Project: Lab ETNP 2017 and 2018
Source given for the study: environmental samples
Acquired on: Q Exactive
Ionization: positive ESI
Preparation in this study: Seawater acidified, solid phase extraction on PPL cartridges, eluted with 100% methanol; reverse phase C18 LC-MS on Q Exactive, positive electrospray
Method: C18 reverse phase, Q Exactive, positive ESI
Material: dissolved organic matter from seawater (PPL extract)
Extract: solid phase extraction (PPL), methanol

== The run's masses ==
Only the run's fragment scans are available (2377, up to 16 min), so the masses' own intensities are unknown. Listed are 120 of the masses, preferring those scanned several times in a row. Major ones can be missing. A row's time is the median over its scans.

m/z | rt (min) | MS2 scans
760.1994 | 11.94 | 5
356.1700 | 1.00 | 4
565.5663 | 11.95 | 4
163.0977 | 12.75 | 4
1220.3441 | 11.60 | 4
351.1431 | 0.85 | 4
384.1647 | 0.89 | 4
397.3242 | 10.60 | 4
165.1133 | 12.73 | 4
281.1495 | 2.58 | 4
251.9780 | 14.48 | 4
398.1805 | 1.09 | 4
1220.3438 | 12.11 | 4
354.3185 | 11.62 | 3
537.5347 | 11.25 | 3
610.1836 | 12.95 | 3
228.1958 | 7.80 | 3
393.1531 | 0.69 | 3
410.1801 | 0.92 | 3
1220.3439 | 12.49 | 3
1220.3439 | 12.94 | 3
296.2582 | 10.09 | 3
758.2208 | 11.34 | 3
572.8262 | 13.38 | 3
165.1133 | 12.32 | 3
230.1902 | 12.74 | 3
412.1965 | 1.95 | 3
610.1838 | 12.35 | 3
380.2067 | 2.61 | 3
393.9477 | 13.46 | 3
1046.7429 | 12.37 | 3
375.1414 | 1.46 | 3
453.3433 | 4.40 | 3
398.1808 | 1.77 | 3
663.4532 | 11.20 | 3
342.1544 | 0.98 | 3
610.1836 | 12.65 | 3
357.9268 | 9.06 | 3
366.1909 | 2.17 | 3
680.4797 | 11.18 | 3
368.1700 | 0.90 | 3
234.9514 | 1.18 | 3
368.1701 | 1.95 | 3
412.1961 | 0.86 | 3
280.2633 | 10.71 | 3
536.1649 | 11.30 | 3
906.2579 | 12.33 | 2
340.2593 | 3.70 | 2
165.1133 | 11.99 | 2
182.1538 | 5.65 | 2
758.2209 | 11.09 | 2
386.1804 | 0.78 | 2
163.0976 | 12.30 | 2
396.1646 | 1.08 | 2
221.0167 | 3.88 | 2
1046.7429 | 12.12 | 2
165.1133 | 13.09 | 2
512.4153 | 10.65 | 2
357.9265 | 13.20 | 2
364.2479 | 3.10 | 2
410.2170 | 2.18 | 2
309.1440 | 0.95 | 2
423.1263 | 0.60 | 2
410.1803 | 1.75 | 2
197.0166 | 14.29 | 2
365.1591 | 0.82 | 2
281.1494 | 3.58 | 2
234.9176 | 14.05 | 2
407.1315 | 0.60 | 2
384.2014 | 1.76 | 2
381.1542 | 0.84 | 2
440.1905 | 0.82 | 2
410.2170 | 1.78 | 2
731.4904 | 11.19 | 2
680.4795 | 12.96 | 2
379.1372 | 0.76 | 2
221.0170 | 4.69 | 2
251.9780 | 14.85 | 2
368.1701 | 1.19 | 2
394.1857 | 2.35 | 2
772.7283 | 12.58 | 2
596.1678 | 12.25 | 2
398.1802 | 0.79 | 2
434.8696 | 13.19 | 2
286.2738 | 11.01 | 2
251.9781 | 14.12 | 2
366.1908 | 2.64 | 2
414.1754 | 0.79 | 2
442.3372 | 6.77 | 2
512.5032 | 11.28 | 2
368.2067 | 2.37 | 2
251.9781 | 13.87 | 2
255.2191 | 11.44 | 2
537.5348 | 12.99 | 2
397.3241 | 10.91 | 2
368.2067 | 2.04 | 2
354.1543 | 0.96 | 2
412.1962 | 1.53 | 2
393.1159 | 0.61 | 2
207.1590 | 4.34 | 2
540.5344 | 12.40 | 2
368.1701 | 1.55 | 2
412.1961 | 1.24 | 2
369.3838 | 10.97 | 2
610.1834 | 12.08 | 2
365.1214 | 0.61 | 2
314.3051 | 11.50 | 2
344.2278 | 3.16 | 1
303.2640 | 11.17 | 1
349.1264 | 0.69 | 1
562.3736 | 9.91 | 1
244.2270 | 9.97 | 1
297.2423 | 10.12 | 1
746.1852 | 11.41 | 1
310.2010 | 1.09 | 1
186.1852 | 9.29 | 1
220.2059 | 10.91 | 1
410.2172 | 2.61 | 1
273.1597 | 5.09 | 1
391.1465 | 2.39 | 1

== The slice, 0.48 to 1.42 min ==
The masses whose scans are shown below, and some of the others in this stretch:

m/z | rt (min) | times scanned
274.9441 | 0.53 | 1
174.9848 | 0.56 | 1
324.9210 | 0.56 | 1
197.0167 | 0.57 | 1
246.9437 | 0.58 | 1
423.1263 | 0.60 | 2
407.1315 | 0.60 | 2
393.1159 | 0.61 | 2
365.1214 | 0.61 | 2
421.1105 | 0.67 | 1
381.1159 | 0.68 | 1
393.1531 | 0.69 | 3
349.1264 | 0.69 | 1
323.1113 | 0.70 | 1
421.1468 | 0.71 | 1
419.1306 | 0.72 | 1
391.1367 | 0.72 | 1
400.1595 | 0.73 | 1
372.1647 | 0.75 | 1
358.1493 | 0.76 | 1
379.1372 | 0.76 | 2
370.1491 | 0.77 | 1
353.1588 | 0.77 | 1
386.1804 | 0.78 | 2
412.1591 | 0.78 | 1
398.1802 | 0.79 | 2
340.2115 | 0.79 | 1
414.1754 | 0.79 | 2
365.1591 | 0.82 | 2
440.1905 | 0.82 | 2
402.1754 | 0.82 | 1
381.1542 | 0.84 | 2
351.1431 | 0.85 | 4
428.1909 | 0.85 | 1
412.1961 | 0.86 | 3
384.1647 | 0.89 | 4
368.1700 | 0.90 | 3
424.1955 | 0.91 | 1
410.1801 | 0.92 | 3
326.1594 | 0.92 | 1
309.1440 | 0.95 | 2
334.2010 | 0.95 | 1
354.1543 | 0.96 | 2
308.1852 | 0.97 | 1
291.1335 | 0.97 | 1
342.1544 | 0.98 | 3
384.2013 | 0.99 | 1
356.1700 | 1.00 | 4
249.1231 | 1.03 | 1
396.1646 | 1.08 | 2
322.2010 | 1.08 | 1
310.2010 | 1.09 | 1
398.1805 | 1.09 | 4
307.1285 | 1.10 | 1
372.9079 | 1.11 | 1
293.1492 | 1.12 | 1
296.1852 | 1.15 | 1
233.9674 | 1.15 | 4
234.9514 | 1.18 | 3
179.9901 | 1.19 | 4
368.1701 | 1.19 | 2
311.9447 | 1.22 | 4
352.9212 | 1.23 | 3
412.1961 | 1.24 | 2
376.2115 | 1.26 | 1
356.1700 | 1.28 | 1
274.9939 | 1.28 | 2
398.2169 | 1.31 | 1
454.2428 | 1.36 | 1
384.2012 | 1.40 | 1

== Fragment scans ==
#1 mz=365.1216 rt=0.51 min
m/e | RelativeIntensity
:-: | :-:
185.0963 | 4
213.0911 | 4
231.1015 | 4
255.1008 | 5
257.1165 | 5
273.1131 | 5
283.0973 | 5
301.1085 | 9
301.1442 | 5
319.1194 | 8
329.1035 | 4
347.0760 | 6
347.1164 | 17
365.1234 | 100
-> Tentative composition C18H21O8+.
Assigned peaks: 185.0963 = C13H13O+; 213.0911 = C14H13O2+; 231.1015 = C14H15O3+; 255.1008 = C16H15O3+; 257.1165 = C16H17O3+; 283.0973 = C17H15O4+; 365.1234 = C18H21O8+ (precursor)

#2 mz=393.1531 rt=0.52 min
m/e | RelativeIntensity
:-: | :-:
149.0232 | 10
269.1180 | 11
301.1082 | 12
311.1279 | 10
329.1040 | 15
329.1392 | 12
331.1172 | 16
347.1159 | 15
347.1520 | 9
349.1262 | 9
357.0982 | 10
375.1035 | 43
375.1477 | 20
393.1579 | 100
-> Reads as calcium adduct ion (CaC15H31NO6S+).

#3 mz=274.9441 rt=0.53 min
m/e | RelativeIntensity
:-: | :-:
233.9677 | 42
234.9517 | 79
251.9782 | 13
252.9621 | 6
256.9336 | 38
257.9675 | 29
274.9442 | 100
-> Reads as inorganic or metal-containing ion.

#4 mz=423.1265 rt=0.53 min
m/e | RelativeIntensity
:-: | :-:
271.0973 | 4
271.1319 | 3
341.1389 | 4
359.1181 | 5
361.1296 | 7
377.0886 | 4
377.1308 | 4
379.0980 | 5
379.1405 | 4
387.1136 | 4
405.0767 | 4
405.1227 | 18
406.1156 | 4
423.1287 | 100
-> No confident match or formula.

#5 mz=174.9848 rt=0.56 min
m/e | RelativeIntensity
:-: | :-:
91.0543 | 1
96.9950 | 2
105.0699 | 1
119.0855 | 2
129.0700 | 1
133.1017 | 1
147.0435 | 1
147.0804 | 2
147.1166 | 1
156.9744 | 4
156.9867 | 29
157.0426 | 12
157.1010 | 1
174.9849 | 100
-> Mass differences fit H2O to 156.9744.

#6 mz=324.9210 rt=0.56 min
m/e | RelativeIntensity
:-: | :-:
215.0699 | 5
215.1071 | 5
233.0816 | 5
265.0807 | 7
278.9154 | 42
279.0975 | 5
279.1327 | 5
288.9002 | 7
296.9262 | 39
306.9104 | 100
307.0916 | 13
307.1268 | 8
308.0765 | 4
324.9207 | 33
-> Mass differences fit H2O to 306.9104, CO to 296.9262, CH2O2 to 278.9154.

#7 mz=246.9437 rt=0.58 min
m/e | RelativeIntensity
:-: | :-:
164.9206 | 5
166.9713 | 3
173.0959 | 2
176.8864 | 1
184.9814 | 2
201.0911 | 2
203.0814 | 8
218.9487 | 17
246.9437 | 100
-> Reads as inorganic or metal-containing ion.

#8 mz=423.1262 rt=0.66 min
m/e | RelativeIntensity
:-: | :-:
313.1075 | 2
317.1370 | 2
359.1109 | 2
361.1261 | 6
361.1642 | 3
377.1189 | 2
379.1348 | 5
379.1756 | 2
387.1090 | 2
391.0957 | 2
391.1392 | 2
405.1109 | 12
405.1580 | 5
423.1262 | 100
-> Tentative composition C18H24NaO10+.

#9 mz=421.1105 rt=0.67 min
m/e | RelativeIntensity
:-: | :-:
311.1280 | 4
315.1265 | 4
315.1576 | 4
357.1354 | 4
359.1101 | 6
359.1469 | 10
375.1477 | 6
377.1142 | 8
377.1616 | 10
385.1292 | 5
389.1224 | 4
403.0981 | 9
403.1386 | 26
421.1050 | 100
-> Tentative composition C18H22NaO10+. This ion alone may not settle the call.

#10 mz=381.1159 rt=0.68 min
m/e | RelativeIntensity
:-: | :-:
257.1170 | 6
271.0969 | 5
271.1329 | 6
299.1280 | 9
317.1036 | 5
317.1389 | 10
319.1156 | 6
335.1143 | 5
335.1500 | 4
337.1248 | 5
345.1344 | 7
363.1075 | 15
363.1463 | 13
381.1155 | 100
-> Unassigned.

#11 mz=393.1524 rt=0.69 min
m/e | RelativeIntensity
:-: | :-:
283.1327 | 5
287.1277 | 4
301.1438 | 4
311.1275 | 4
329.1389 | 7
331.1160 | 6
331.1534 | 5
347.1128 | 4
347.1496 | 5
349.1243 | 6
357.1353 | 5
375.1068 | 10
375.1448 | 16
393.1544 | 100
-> Reads as calcium adduct ion (CaC15H31NO6S+).

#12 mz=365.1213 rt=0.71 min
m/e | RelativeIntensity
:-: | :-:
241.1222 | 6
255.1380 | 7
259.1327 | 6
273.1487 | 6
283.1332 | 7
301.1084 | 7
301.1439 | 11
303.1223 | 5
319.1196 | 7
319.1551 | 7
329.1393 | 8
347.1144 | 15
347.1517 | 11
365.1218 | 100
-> No annotation.

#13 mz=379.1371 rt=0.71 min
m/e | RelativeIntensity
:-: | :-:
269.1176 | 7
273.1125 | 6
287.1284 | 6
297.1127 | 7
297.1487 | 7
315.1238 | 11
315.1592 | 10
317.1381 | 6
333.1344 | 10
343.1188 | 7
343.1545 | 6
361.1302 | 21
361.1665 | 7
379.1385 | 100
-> Ion formula C19H23O8+; adduct and structure open.
Assigned peaks: 269.1176 = C17H17O3+; 273.1125 = C16H17O4+; 287.1284 = C17H19O4+ (C2H4O4 lost); 297.1127 = C18H17O4+; 317.1381 = C18H21O5+ (CH2O3 lost); 379.1385 = C19H23O8+ (precursor)

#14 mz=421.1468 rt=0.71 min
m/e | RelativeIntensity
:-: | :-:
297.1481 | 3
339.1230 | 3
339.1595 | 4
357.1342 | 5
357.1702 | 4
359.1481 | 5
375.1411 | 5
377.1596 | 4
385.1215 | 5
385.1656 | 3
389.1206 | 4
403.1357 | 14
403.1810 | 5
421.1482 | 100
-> Ion formula C19H26NaO9+; adduct and structure open. This ion alone may not settle the call.

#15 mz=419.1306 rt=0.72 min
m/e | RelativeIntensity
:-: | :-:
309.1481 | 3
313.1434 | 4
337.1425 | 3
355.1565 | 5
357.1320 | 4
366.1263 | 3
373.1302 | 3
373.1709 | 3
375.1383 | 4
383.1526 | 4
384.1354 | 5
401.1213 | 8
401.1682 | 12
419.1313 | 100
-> Tentative composition C19H24NaO9+.

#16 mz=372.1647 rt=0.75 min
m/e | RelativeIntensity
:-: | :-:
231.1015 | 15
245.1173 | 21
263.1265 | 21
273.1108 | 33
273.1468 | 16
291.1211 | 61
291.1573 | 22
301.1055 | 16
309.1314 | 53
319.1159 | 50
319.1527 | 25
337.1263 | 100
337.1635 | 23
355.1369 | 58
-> C17H26NO8+; most likely C17H22O8 as [M+NH4]+. No structure assigned.

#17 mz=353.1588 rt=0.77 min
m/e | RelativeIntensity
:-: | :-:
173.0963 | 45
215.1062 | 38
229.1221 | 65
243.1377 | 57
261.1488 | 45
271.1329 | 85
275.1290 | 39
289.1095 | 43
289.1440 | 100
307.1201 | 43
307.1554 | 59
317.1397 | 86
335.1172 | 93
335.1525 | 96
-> C18H25O7+; most likely C18H24O7 as [M+H]+. No structure assigned.
Assigned peaks: 173.0963 = C12H13O+; 215.1062 = C14H15O2+; 229.1221 = C15H17O2+; 243.1377 = C16H19O2+; 261.1488 = C16H21O3+ (C2H4O4 lost); 271.1329 = C17H19O3+; 289.1440 = C17H21O4+ (CH2O2 + H2O lost)

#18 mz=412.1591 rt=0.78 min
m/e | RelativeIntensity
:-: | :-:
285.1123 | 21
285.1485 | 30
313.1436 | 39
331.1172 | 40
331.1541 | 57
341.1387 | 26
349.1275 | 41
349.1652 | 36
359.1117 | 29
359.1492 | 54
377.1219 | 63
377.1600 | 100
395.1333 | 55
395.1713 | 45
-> C19H26NO9+; most likely C19H22O9 as [M+NH4]+. No structure assigned.
Assigned peaks: 285.1123 = C17H17O4+; 285.1485 = C18H21O3+; 331.1172 = C18H19O6+; 349.1275 = C18H21O7+ (CH5NO2 lost); 359.1117 = C19H19O7+ (2 H2O + NH3 lost); 377.1219 = C19H21O8+ (H2O + NH3 lost); 395.1333 = C19H23O9+ (NH3 lost)

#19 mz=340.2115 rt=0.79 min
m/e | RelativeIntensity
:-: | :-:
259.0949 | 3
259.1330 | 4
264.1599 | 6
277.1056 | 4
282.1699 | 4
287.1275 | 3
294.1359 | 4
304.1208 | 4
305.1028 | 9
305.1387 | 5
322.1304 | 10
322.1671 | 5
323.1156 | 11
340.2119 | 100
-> Tentative composition C18H30NO5+. This ion alone may not settle the call.

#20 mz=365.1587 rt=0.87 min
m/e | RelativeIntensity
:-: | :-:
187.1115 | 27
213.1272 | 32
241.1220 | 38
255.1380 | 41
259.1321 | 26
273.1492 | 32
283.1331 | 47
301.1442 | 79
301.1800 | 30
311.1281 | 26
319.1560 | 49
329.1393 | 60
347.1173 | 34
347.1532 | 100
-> Mass differences fit 3 H2O to 311.1281.

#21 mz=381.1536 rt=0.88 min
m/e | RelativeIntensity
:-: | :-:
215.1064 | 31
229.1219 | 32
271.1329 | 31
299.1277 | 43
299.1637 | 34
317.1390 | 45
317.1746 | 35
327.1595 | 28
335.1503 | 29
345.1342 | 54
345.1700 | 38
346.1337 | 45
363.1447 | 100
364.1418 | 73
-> Not annotated.

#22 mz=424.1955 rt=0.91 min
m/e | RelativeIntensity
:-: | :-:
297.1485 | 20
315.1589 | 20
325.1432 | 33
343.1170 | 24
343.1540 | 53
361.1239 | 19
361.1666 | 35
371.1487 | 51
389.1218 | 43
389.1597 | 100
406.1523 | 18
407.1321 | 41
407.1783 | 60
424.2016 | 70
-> No confident match or formula.

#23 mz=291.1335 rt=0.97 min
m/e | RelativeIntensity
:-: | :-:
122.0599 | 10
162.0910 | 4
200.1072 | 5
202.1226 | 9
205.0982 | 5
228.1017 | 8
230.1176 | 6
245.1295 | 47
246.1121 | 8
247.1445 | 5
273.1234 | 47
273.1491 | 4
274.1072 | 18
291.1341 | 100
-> Ion formula C15H19N2O4+; adduct and structure open.
Assigned peaks: 122.0599 = C7H8NO+; 162.0910 = C10H12NO+; 200.1072 = C13H14NO+ (C2H5NO3 lost); 202.1226 = C13H16NO+ (C2H3NO3 lost); 228.1017 = C14H14NO2+ (CH5NO2 lost); 230.1176 = C14H16NO2+ (CH3NO2 lost); 246.1121 = C14H16NO3+ (CH3NO lost); 247.1445 = C14H19N2O2+ (CO2 lost); 273.1234 = C15H17N2O3+ (H2O lost); 274.1072 = C15H16NO4+ (NH3 lost); 291.1341 = C15H19N2O4+ (precursor)

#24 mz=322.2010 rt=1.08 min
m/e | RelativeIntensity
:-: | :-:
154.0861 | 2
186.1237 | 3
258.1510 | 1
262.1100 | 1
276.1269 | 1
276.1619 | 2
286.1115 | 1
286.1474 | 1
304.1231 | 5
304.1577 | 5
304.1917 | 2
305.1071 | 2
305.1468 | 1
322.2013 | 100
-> Tentative composition C18H28NO4+.

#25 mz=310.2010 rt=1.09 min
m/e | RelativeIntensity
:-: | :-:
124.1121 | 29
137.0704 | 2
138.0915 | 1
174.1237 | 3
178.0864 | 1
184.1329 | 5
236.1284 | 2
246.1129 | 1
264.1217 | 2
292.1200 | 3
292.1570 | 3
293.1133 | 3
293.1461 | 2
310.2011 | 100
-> Ion formula C17H28NO4+; adduct and structure open.
Assigned peaks: 124.1121 = C8H14N+; 138.0915 = C8H12NO+; 178.0864 = C10H12NO2+; 184.1329 = C10H18NO2+; 236.1284 = C13H18NO3+ (C4H10O lost); 310.2011 = C17H28NO4+ (precursor)

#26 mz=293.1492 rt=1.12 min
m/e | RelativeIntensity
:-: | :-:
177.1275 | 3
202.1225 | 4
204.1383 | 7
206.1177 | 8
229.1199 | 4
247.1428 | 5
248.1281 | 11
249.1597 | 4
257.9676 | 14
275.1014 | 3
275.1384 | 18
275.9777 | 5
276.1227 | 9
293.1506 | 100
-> C15H21N2O4+; most likely C15H20N2O4 as [M+H]+. No structure assigned.
Structure candidates for C15H20N2O4 [M+H]+, most likely first: Bripiodionen, CC(C)C1OC(=C2C(=O)C(CC(N)=O)N=C2O)C=CC1C: 17%; Epiderstatin, CC1CC(C)C(O)=NC1=CC(=O)CC1CC(=O)N=C(O)C1: 9%; not listed: 74%
Assigned peaks: 177.1275 = C12H17O+; 202.1225 = C13H16NO+ (C2H5NO3 lost); 204.1383 = C13H18NO+ (C2H3NO3 lost); 206.1177 = C12H16NO2+ (C3H5NO2 lost); 248.1281 = C14H18NO3+ (CH3NO lost); 249.1597 = C14H21N2O2+ (CO2 lost); 275.1384 = C15H19N2O3+ (H2O lost); 276.1227 = C15H18NO4+ (NH3 lost); 293.1506 = C15H21N2O4+ (precursor)

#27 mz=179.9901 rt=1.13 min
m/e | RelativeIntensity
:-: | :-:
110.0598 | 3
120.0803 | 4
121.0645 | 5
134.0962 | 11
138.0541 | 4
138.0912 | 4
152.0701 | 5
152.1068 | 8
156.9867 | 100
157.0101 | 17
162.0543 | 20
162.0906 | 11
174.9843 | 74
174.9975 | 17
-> Reads as calcium adduct ion (CaC5H6N3S+).

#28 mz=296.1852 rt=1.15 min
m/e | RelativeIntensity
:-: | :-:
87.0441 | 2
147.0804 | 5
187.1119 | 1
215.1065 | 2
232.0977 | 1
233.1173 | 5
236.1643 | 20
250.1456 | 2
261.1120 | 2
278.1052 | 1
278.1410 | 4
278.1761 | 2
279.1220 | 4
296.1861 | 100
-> C16H26NO4+; most likely C16H25NO4 as [M+H]+. No structure assigned.
Assigned peaks: 87.0441 = C4H7O2+; 147.0804 = C10H11O+; 187.1119 = C13H15O+; 215.1065 = C14H15O2+; 233.1173 = C14H17O3+; 236.1643 = C14H22NO2+ (C2H4O2 lost); 296.1861 = C16H26NO4+ (precursor)

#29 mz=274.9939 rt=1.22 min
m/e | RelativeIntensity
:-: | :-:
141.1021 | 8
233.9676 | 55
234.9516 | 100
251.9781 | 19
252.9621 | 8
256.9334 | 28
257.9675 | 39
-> Reads as inorganic or metal-containing ion.

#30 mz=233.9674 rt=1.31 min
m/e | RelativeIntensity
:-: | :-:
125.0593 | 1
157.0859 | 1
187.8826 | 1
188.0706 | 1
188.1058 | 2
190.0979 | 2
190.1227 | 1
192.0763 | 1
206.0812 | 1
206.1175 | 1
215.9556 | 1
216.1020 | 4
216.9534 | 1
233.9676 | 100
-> Reads as inorganic or metal-containing ion. A better scan would help confirm this.

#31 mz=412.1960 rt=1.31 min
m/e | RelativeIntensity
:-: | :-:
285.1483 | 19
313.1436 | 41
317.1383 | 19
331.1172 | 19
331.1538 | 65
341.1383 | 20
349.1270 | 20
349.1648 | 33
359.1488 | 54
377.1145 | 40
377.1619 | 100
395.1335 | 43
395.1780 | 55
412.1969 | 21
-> C20H30NO8+; most likely C20H26O8 as [M+NH4]+. No structure assigned.
Assigned peaks: 285.1483 = C18H21O3+; 313.1436 = C19H21O4+; 317.1383 = C18H21O5+; 331.1172 = C18H19O6+; 331.1538 = C19H23O5+; 341.1383 = C20H21O5+; 349.1270 = C18H21O7+; 349.1648 = C19H25O6+ (CH5NO2 lost); 359.1488 = C20H23O6+ (2 H2O + NH3 lost); 412.1969 = C20H30NO8+ (precursor)

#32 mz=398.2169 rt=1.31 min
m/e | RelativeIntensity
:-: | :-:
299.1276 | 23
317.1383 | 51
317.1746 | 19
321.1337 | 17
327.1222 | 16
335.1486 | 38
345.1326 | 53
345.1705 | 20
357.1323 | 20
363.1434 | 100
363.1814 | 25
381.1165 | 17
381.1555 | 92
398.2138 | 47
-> C20H32NO7+; most likely C20H28O7 as [M+NH4]+. No structure assigned.

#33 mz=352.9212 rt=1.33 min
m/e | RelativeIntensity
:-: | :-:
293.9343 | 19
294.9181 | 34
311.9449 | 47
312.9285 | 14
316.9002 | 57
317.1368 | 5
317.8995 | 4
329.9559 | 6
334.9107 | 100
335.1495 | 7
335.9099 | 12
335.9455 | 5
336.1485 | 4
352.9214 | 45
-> Reads as inorganic or metal-containing ion.

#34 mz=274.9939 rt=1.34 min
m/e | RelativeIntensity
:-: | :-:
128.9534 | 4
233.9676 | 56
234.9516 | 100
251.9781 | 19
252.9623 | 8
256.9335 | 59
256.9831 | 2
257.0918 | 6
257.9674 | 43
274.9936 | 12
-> Reads as inorganic or metal-containing ion.

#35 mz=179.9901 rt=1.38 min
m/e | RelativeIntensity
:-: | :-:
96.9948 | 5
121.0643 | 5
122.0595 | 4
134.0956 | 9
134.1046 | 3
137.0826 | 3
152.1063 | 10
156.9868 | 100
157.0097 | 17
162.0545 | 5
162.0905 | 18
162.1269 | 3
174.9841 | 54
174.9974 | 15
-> Reads as calcium adduct ion (CaC5H6N3S+).

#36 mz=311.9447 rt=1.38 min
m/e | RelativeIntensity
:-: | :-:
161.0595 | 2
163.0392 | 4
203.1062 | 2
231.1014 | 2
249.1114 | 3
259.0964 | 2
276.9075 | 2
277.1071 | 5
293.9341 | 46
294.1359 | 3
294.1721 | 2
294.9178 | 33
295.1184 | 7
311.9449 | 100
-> Mass differences fit NH3 to 294.9178, H2O to 293.9341.

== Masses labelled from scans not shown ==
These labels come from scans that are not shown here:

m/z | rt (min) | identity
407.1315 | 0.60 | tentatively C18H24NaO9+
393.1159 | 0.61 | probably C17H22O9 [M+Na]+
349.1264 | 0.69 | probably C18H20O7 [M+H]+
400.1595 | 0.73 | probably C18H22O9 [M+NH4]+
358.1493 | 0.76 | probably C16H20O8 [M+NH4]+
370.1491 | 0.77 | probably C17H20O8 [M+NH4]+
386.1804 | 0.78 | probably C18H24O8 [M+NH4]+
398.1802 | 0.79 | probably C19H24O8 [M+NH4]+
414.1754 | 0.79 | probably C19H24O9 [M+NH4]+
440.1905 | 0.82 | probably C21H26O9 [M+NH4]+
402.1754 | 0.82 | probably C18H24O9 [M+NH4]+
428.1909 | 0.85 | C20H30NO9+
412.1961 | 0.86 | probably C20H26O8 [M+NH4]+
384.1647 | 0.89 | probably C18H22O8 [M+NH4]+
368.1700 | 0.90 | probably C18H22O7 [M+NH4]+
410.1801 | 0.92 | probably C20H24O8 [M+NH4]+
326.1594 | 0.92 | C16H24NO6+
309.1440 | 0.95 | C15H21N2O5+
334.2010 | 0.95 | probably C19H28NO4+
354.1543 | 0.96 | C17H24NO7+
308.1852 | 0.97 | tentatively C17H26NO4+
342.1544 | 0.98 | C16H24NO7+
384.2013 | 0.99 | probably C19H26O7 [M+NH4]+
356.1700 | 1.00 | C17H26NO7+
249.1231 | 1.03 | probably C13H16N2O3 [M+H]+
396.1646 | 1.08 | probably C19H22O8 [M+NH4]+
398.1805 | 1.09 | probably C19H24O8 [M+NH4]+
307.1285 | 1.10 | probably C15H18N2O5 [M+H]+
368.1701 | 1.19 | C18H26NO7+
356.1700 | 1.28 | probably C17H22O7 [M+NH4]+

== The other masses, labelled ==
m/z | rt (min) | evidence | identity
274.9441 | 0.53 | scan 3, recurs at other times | probably an inorganic or metal-containing ion (perhaps background, or a peak's tail)
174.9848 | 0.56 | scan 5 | unassigned
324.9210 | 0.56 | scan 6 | unassigned
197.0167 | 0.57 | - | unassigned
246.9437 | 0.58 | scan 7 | probably an inorganic or metal-containing ion
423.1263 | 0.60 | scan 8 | tentatively C18H24NaO10+
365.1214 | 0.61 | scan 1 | tentatively C18H21O8+
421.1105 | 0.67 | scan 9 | tentatively C18H22NaO10+
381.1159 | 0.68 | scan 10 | unassigned
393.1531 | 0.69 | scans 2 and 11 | probably a calcium adduct ion
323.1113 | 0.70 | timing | probably [M+H-H2O]+ of the molecule that gives 358.1493 (C16H20O8)
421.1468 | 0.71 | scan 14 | probably C19H26NaO9+
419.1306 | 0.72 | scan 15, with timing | probably [M+Na]+ of the molecule that gives 414.1754 (C19H24O9)
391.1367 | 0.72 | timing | probably [M+Na]+ of the molecule that gives 386.1804 (C18H24O8)
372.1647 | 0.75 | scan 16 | probably C17H22O8 [M+NH4]+
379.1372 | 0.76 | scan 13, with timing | probably [M+H-H2O]+ of the molecule that gives 414.1754 (C19H24O9)
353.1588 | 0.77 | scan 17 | probably C18H24O7 [M+H]+
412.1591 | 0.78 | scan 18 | probably C19H22O9 [M+NH4]+
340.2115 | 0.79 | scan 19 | tentatively C18H30NO5+
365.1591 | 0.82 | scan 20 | unassigned
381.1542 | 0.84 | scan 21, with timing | probably [M+H]+ of the molecule that gives 398.1802 (C19H24O8)
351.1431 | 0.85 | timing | probably [M+H]+ of the molecule that gives 368.1700 (C18H22O7)
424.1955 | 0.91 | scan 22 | unassigned
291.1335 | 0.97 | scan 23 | C15H19N2O4+
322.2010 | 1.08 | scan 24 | tentatively C18H28NO4+
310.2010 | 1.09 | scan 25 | C17H28NO4+
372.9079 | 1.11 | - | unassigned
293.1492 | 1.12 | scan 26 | probably C15H20N2O4 [M+H]+
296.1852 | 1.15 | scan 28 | probably C16H25NO4 [M+H]+
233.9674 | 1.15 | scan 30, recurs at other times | probably an inorganic or metal-containing ion (perhaps background, or a peak's tail)
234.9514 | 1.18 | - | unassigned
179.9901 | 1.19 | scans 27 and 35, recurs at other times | probably a calcium adduct ion (perhaps background, or a peak's tail)
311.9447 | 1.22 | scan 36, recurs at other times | unassigned (perhaps background, or a peak's tail)
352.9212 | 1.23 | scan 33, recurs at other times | probably an inorganic or metal-containing ion (perhaps background, or a peak's tail)
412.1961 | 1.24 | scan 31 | probably C20H26O8 [M+NH4]+
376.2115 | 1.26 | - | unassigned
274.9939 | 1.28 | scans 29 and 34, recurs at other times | probably an inorganic or metal-containing ion (perhaps background, or a peak's tail)
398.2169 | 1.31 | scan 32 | probably C20H28O7 [M+NH4]+
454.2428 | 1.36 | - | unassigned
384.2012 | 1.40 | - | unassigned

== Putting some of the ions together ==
- At 0.76 min, 2 masses probably come from one molecule, C16H20O8: 358.1493 [M+NH4]+ and 323.1113 [M+H-H2O]+.
- At 0.78 min, 2 masses probably come from one molecule, C18H24O8: 386.1804 [M+NH4]+ and 391.1367 [M+Na]+.
- At 0.79 min, 2 masses probably come from one molecule, C19H24O8: 398.1802 [M+NH4]+ and 381.1542 [M+H]+.
- At 0.79 min, 3 masses probably come from one molecule, C19H24O9: 414.1754 [M+NH4]+, 419.1306 [M+Na]+ and 379.1372 [M+H-H2O]+.
- At 0.90 min, 2 masses probably come from one molecule, C18H22O7: 368.1700 [M+NH4]+ and 351.1431 [M+H]+.